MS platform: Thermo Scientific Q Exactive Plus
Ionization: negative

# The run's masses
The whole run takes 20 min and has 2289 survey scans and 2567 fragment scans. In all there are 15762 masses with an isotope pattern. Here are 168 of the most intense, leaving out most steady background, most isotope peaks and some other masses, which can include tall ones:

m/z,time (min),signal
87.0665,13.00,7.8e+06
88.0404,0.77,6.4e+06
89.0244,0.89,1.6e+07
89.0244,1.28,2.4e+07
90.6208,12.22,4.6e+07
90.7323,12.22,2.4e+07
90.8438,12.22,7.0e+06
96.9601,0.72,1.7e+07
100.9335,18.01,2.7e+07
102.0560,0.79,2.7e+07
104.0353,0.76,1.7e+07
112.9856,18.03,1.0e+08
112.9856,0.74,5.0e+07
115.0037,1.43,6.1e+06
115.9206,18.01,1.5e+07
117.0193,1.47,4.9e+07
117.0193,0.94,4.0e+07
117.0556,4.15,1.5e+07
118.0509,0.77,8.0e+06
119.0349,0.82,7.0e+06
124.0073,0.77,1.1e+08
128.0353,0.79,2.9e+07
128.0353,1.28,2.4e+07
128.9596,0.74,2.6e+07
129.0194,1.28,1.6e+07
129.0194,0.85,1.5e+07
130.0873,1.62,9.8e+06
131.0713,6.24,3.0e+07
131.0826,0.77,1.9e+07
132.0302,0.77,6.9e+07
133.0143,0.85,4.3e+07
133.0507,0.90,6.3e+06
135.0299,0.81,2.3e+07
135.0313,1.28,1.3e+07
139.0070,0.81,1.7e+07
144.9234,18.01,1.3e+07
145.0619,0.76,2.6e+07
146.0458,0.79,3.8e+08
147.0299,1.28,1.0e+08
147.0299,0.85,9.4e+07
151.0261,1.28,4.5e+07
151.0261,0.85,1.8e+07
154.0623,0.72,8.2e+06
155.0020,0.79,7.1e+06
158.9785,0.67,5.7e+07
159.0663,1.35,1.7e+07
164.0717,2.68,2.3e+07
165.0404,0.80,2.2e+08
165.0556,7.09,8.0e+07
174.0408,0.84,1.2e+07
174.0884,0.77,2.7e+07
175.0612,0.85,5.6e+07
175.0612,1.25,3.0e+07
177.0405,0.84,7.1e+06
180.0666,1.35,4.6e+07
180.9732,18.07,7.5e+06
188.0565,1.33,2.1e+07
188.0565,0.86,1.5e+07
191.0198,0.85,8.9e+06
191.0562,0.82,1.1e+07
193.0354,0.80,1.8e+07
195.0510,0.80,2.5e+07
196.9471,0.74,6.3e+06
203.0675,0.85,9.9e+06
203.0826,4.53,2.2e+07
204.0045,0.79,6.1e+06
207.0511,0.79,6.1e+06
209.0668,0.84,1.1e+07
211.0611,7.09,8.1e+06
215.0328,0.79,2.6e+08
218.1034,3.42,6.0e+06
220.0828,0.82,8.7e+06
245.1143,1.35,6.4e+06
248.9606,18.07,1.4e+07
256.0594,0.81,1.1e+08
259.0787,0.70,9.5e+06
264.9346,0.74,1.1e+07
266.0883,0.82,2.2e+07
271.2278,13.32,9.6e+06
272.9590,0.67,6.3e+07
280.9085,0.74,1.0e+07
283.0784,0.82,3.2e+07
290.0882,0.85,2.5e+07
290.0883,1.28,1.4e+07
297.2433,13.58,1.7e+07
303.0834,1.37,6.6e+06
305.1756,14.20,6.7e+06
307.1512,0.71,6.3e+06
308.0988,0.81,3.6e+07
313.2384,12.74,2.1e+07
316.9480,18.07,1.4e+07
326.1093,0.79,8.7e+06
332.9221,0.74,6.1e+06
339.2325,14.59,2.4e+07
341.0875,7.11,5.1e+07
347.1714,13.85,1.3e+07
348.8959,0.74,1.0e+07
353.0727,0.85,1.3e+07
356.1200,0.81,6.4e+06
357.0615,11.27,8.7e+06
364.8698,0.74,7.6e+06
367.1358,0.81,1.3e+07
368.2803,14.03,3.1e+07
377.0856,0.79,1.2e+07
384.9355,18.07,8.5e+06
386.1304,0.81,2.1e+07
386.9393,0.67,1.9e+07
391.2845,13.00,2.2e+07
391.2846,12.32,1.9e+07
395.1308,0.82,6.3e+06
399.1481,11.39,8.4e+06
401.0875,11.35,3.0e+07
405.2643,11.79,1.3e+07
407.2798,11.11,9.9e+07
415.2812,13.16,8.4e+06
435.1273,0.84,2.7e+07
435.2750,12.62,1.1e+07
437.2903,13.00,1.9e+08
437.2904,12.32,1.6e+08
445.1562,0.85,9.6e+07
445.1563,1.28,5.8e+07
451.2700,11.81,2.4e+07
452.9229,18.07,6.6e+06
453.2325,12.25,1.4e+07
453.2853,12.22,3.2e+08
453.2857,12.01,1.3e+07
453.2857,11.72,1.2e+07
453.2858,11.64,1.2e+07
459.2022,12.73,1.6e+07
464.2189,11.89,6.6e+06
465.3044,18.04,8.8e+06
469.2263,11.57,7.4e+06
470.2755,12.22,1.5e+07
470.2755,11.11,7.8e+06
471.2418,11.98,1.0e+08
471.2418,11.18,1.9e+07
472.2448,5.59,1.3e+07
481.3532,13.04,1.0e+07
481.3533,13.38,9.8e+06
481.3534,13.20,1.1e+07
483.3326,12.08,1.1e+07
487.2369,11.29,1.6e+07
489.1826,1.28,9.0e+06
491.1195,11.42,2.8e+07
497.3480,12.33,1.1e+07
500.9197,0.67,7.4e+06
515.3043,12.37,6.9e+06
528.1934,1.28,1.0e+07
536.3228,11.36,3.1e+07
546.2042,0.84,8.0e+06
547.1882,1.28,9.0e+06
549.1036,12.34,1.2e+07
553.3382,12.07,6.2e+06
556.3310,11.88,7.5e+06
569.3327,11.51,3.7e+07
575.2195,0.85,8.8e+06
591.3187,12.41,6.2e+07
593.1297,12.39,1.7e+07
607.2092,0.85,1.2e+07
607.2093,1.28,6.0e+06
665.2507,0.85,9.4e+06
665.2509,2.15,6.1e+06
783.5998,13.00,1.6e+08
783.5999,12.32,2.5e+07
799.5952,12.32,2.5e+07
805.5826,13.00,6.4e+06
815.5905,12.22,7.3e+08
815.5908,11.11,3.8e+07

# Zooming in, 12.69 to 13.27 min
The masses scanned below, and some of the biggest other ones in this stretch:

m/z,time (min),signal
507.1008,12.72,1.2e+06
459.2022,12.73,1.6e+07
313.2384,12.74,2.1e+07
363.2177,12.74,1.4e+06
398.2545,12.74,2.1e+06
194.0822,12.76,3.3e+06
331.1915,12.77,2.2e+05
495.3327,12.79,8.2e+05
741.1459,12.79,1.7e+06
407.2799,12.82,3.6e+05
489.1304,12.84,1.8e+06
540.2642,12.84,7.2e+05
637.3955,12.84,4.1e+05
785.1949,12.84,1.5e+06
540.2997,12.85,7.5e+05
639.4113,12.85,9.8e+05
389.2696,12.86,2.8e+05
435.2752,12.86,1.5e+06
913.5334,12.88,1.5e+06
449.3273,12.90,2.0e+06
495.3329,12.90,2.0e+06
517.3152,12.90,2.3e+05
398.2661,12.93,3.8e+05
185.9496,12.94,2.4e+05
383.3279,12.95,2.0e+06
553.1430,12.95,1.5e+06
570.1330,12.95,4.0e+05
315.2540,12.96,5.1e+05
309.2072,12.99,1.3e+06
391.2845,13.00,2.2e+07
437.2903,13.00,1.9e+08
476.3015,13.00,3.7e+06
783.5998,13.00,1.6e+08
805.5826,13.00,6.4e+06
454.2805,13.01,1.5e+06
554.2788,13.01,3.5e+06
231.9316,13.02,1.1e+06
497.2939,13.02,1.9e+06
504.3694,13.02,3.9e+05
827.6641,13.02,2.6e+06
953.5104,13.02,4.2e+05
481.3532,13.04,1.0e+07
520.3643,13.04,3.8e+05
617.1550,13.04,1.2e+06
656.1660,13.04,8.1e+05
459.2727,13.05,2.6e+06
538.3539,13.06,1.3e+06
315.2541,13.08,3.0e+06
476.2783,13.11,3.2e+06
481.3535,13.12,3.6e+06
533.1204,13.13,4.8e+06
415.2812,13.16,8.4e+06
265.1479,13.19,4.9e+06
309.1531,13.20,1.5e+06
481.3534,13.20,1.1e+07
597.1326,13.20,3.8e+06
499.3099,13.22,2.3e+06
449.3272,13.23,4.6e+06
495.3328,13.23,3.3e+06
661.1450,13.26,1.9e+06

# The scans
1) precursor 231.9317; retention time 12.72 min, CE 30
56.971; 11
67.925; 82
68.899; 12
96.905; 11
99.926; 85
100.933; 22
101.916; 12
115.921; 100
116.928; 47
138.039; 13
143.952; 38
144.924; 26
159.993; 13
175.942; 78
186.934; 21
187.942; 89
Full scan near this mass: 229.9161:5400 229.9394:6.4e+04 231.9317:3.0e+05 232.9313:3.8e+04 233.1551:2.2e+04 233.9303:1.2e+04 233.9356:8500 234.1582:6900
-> Reads as inorganic or metal-containing ion. (p = 0.80)

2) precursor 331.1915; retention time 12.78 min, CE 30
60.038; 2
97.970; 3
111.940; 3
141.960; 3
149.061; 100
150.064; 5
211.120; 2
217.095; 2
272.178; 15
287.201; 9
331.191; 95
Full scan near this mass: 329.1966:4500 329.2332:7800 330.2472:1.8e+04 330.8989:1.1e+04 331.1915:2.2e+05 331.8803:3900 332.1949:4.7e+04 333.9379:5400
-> Likely formula C20H28O4 ([M-H]-, ion C20H27O4-). (p = 0.99).
Fragment ions: 331.191 precursor; 287.201 C19H27O2- (loss of CO2); 272.178 C18H24O2-•; 149.061 C9H9O2-
Structure candidates for C20H28O4 [M-H]-, most likely first: 7'-carboxy-gamma-tocotrienol, CC(=CCCC1(C)CCc2cc(O)c(C)c(C)c2O1)CCC(=O)O: 39%; CCOC(=O)C(C)=CCCC1(C)CCc2cc(O)c(C)c(C)c2O1: 20%; CC(C)=CCc1c(O)c(C)c(C)c2c1CCC(C)(CCC(=O)O)O2: 4%; not listed: 37%

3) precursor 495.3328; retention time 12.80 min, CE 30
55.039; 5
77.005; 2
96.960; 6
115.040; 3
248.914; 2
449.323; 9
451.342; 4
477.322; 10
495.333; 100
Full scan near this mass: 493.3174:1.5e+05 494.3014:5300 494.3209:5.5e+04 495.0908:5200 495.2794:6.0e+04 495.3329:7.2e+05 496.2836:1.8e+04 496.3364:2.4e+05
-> Tentative composition C28H47O7-. This scan alone may not settle the call.

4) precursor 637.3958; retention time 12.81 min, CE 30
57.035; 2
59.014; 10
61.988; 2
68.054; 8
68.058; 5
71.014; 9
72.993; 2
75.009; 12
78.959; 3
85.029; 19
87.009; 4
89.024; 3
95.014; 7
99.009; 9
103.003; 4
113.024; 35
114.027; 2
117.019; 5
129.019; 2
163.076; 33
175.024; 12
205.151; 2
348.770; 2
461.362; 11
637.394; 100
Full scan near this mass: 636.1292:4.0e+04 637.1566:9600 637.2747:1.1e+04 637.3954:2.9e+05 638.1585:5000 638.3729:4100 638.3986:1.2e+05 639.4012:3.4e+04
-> Composition C35H57O10-; not identified further. (p = 1.00).
Fragment ions: 637.394 precursor; 461.362 C29H49O4-; 175.024 C6H7O6-; 163.076 C10H11O2-; 129.019 C5H5O4-; 117.019 C4H5O4-; 113.024 C5H5O3-; 103.003 C3H3O4-; 99.009 C4H3O3-; 95.014 C5H3O2-; 89.024 C3H5O3-; 87.009 C3H3O3-; 85.029 C4H5O2-; 75.009 C2H3O3-; 72.993 C2HO3-; 71.014 C3H3O2-; 59.014 C2H3O2-; 57.035 C3H5O-

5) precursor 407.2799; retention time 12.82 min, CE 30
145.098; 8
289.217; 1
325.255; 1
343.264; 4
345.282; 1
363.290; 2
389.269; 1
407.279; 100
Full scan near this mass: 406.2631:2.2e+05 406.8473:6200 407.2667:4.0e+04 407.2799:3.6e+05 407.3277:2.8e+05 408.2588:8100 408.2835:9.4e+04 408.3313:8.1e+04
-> Composition C24H39O5-; not identified further.

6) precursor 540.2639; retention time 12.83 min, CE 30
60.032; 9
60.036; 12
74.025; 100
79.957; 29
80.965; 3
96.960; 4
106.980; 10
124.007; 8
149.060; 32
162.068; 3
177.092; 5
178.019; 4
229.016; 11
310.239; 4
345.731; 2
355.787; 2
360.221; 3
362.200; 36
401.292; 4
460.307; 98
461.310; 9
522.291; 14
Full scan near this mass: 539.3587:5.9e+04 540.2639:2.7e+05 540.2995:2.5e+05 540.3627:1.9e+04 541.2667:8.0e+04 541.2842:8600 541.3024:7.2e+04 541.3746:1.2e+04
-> Likely formula C27H43NO8S ([M-H]-, ion C27H42NO8S-). (p = 0.98). Likely class: Carboxylic acids and derivatives.
Fragment ions: 460.307 C27H42NO5- (loss of SO3); 362.200 C17H32NO5S-; 177.092 C11H13O2-; 149.060 C9H9O2-; 124.007 C2H6NO3S-; 106.980 C2H3O3S-; 74.025 C2H4NO2-

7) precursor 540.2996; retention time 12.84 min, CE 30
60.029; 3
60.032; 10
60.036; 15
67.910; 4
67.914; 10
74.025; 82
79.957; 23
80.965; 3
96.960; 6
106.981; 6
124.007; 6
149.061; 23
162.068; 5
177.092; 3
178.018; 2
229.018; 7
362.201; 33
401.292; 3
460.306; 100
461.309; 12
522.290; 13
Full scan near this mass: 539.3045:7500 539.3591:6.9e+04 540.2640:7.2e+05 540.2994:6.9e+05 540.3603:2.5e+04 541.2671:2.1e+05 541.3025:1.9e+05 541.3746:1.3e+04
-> Formula candidates: C28H46NO7S-, score 0.87. If right, neutral C28H47NO7S, [M-H]-. Assuming C28H46NO7S-: assigned product ions: 522.290 C28H44NO6S-, 460.306 C27H42NO5-, 362.201 C17H32NO5S-, 229.018 C9H9O5S-, 149.061 C9H9O2-, 124.007 C2H6NO3S-, 106.981 C2H3O3S-, 96.960 HO4S-, 74.025 C2H4NO2-. The spectrum may be mixed.

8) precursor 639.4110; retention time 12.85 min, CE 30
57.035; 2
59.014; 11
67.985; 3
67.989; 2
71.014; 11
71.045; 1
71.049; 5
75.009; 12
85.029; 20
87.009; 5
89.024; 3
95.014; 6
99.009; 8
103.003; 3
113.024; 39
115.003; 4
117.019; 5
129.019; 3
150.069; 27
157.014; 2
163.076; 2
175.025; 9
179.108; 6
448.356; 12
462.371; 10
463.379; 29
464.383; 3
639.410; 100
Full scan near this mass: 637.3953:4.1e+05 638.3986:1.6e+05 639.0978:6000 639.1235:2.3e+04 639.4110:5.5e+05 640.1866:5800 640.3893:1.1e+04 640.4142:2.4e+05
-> Composition C35H59O10-; not identified further. (p = 0.98).
Fragment ions: 639.410 precursor; 463.379 C29H51O4-; 462.371 C29H50O4-•; 448.356 C28H48O4-•; 179.108 C11H15O2-; 175.025 C6H7O6-; 163.076 C10H11O2-; 157.014 C6H5O5-; 150.069 C9H10O2-•; 129.019 C5H5O4-; 117.019 C4H5O4-; 115.003 C4H3O4-; 113.024 C5H5O3-; 103.003 C3H3O4-; 99.009 C4H3O3-; 95.014 C5H3O2-; 89.024 C3H5O3-; 87.009 C3H3O3-; 85.029 C4H5O2-; 75.009 C2H3O3-; 71.014 C3H3O2-; 59.014 C2H3O2-; 57.035 C3H5O-

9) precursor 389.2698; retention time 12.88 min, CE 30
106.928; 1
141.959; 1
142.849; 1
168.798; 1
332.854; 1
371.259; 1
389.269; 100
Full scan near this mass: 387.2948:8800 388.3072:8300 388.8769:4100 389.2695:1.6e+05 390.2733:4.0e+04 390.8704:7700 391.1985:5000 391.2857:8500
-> Tentative composition C24H37O4-.

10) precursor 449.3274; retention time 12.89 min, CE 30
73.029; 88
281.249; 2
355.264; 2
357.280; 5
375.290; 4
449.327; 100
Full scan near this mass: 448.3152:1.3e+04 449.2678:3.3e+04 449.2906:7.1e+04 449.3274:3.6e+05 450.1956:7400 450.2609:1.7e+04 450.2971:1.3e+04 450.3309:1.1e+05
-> Composition C27H45O5-; not identified further. (p = 1.00).
Fragment ions: 449.327 precursor; 375.290 C24H39O3- (loss of C3H6O2); 357.280 C24H37O2- (loss of C3H8O3); 73.029 C3H5O2-

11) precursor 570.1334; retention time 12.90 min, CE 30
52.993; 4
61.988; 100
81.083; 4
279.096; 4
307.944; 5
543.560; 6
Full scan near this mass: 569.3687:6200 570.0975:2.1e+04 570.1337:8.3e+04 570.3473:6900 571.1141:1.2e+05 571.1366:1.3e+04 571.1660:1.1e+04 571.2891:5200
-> Formula candidates: C19H29N3O15P-, score 0.11.

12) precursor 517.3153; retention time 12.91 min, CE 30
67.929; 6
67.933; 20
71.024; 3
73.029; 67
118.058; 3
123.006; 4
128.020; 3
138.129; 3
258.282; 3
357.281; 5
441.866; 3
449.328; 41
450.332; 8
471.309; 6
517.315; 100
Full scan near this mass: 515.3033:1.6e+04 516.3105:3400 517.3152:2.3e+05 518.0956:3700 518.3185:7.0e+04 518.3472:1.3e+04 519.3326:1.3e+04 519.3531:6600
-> Comes out with scan 10, and together they fit one molecule, C27H46O5, as [M-H]- there and [M-H+HCOONa]- here. The ion is then C28H46NaO7-.

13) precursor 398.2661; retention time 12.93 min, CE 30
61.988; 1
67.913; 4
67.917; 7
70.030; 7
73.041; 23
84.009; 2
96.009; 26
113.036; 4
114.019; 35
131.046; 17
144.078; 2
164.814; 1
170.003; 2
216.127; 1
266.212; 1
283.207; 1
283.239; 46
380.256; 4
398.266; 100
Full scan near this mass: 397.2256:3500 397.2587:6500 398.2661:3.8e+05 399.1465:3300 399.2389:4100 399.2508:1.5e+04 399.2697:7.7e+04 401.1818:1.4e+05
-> Composition C20H36N3O5-; not identified further. (p = 1.00). Likely class: Carboxylic acids and derivatives.
Fragment ions: 398.266 precursor; 380.256 C20H34N3O4- (loss of H2O); 283.239 C16H31N2O2-; 131.046 C4H7N2O3-; 114.019 C4H4NO3-; 113.036 C4H5N2O2-; 96.009 C4H2NO2-; 73.041 C2H5N2O-; 70.030 C3H4NO-

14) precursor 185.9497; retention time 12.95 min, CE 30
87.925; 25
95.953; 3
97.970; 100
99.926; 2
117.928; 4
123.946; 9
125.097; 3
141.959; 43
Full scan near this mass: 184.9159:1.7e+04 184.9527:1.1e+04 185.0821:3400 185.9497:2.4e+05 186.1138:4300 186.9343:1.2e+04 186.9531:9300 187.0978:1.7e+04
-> Reads as inorganic or metal-containing ion. (p = 0.80)

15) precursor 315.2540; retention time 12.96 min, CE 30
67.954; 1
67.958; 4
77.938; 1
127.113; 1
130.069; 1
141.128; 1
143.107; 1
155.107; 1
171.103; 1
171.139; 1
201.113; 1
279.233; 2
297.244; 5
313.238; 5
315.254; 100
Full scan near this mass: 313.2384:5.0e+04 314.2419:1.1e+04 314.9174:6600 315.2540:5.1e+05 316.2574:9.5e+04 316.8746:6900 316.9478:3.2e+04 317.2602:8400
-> Composition C18H35O4-; not identified further. (p = 1.00). Likely class: Fatty Acyls.
Fragment ions: 315.254 precursor; 297.244 C18H33O3- (loss of H2O); 279.233 C18H31O2- (loss of 2 H2O); 201.113 C10H17O4-; 171.139 C10H19O2-; 171.103 C9H15O3-; 155.107 C9H15O2-; 143.107 C8H15O2-; 141.128 C9H17O-; 127.113 C8H15O-

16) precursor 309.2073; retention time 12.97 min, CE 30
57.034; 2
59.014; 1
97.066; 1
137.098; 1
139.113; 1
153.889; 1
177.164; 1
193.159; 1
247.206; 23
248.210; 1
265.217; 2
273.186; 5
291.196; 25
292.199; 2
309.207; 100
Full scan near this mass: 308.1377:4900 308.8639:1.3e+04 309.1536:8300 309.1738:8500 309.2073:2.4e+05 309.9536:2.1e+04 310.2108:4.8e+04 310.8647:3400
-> Likely formula C18H30O4 ([M-H]-, ion C18H29O4-). (p = 0.99). Likely class: Fatty Acyls.
Fragment ions: 309.207 precursor; 291.196 C18H27O3- (loss of H2O); 273.186 C18H25O2- (loss of 2 H2O); 265.217 C17H29O2- (loss of CO2); 247.206 C17H27O- (loss of CH2O3); 57.034 C3H5O-

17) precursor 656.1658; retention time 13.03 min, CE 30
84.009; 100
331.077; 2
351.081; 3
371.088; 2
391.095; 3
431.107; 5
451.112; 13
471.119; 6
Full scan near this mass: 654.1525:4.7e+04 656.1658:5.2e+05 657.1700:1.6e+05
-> Formula candidates: C28H34NO15S-, score 0.14.

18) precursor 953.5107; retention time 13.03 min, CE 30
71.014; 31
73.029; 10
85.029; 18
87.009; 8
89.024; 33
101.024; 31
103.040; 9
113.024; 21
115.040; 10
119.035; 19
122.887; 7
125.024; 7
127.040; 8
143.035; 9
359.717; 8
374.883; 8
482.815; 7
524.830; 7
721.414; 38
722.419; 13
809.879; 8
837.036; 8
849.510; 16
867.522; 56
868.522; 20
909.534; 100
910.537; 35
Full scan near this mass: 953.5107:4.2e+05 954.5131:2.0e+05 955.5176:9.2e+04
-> Tentative composition C49H77O18-.

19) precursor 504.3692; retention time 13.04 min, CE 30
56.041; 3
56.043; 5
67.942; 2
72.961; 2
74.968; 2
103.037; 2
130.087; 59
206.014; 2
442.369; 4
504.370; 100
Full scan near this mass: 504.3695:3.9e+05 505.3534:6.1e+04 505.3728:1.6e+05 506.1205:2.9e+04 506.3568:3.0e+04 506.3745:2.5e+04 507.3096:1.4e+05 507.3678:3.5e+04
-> Formula candidates: C30H50NO5-, score 0.65. If right, neutral C30H51NO5, [M-H]-. Assuming C30H50NO5-: fragments: 442.369 C29H48NO2-, 130.087 C6H12NO2-.

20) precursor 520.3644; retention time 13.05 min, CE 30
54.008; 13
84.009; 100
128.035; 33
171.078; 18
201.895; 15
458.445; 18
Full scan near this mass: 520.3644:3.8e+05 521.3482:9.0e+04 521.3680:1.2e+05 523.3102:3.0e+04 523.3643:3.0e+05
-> Not annotated.

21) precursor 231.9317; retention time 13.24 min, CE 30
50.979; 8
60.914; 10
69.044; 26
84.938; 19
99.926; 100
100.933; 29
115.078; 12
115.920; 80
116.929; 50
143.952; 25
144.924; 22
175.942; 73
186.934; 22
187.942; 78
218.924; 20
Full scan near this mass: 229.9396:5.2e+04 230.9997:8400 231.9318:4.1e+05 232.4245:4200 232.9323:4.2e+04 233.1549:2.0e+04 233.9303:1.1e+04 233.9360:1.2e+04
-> Reads as inorganic or metal-containing ion. (p = 0.80)

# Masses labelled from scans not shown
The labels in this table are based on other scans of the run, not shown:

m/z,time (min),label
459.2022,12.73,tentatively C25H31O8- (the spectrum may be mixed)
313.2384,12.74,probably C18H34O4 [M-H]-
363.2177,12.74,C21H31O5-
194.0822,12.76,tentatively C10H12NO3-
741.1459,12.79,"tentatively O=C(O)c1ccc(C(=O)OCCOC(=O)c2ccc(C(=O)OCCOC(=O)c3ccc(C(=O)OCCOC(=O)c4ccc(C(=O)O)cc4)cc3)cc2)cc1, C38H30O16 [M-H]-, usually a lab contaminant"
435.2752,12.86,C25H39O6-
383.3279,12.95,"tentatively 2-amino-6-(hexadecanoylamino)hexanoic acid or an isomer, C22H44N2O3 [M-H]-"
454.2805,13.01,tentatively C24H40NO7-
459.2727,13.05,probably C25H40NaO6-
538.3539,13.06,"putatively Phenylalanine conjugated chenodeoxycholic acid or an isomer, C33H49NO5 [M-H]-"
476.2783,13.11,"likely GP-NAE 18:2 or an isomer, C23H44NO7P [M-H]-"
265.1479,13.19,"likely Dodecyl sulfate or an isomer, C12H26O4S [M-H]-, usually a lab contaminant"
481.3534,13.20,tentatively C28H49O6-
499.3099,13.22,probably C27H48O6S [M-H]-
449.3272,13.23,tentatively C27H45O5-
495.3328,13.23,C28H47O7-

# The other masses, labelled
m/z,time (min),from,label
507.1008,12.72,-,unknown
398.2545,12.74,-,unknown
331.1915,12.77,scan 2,probably C20H28O4 [M-H]-
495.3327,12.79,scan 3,tentatively C28H47O7-
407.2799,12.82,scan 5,probably C24H39O5-
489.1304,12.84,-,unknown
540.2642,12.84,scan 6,probably C27H43NO8S [M-H]-
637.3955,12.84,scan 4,C35H57O10-
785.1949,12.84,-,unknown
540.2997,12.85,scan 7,unknown
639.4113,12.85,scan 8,C35H59O10-
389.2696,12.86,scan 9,tentatively C24H37O4-
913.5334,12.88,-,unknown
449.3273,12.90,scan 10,C27H45O5-
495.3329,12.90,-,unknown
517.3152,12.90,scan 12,tentatively C28H46NaO7-
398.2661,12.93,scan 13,C20H36N3O5-
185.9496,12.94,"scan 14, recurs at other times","probably an inorganic or metal-containing ion (perhaps background, or a peak's tail)"
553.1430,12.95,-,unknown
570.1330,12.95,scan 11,unknown
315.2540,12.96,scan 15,C18H35O4-
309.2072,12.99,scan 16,probably C18H30O4 [M-H]-
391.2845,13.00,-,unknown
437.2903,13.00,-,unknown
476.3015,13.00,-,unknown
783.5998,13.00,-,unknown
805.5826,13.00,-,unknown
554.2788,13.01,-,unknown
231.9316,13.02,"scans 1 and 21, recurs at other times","probably an inorganic or metal-containing ion (perhaps background, or a peak's tail)"
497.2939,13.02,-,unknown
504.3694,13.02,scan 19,unknown
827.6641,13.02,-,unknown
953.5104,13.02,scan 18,tentatively C49H77O18-
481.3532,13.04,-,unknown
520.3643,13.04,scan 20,unknown
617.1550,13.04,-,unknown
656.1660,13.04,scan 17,unknown
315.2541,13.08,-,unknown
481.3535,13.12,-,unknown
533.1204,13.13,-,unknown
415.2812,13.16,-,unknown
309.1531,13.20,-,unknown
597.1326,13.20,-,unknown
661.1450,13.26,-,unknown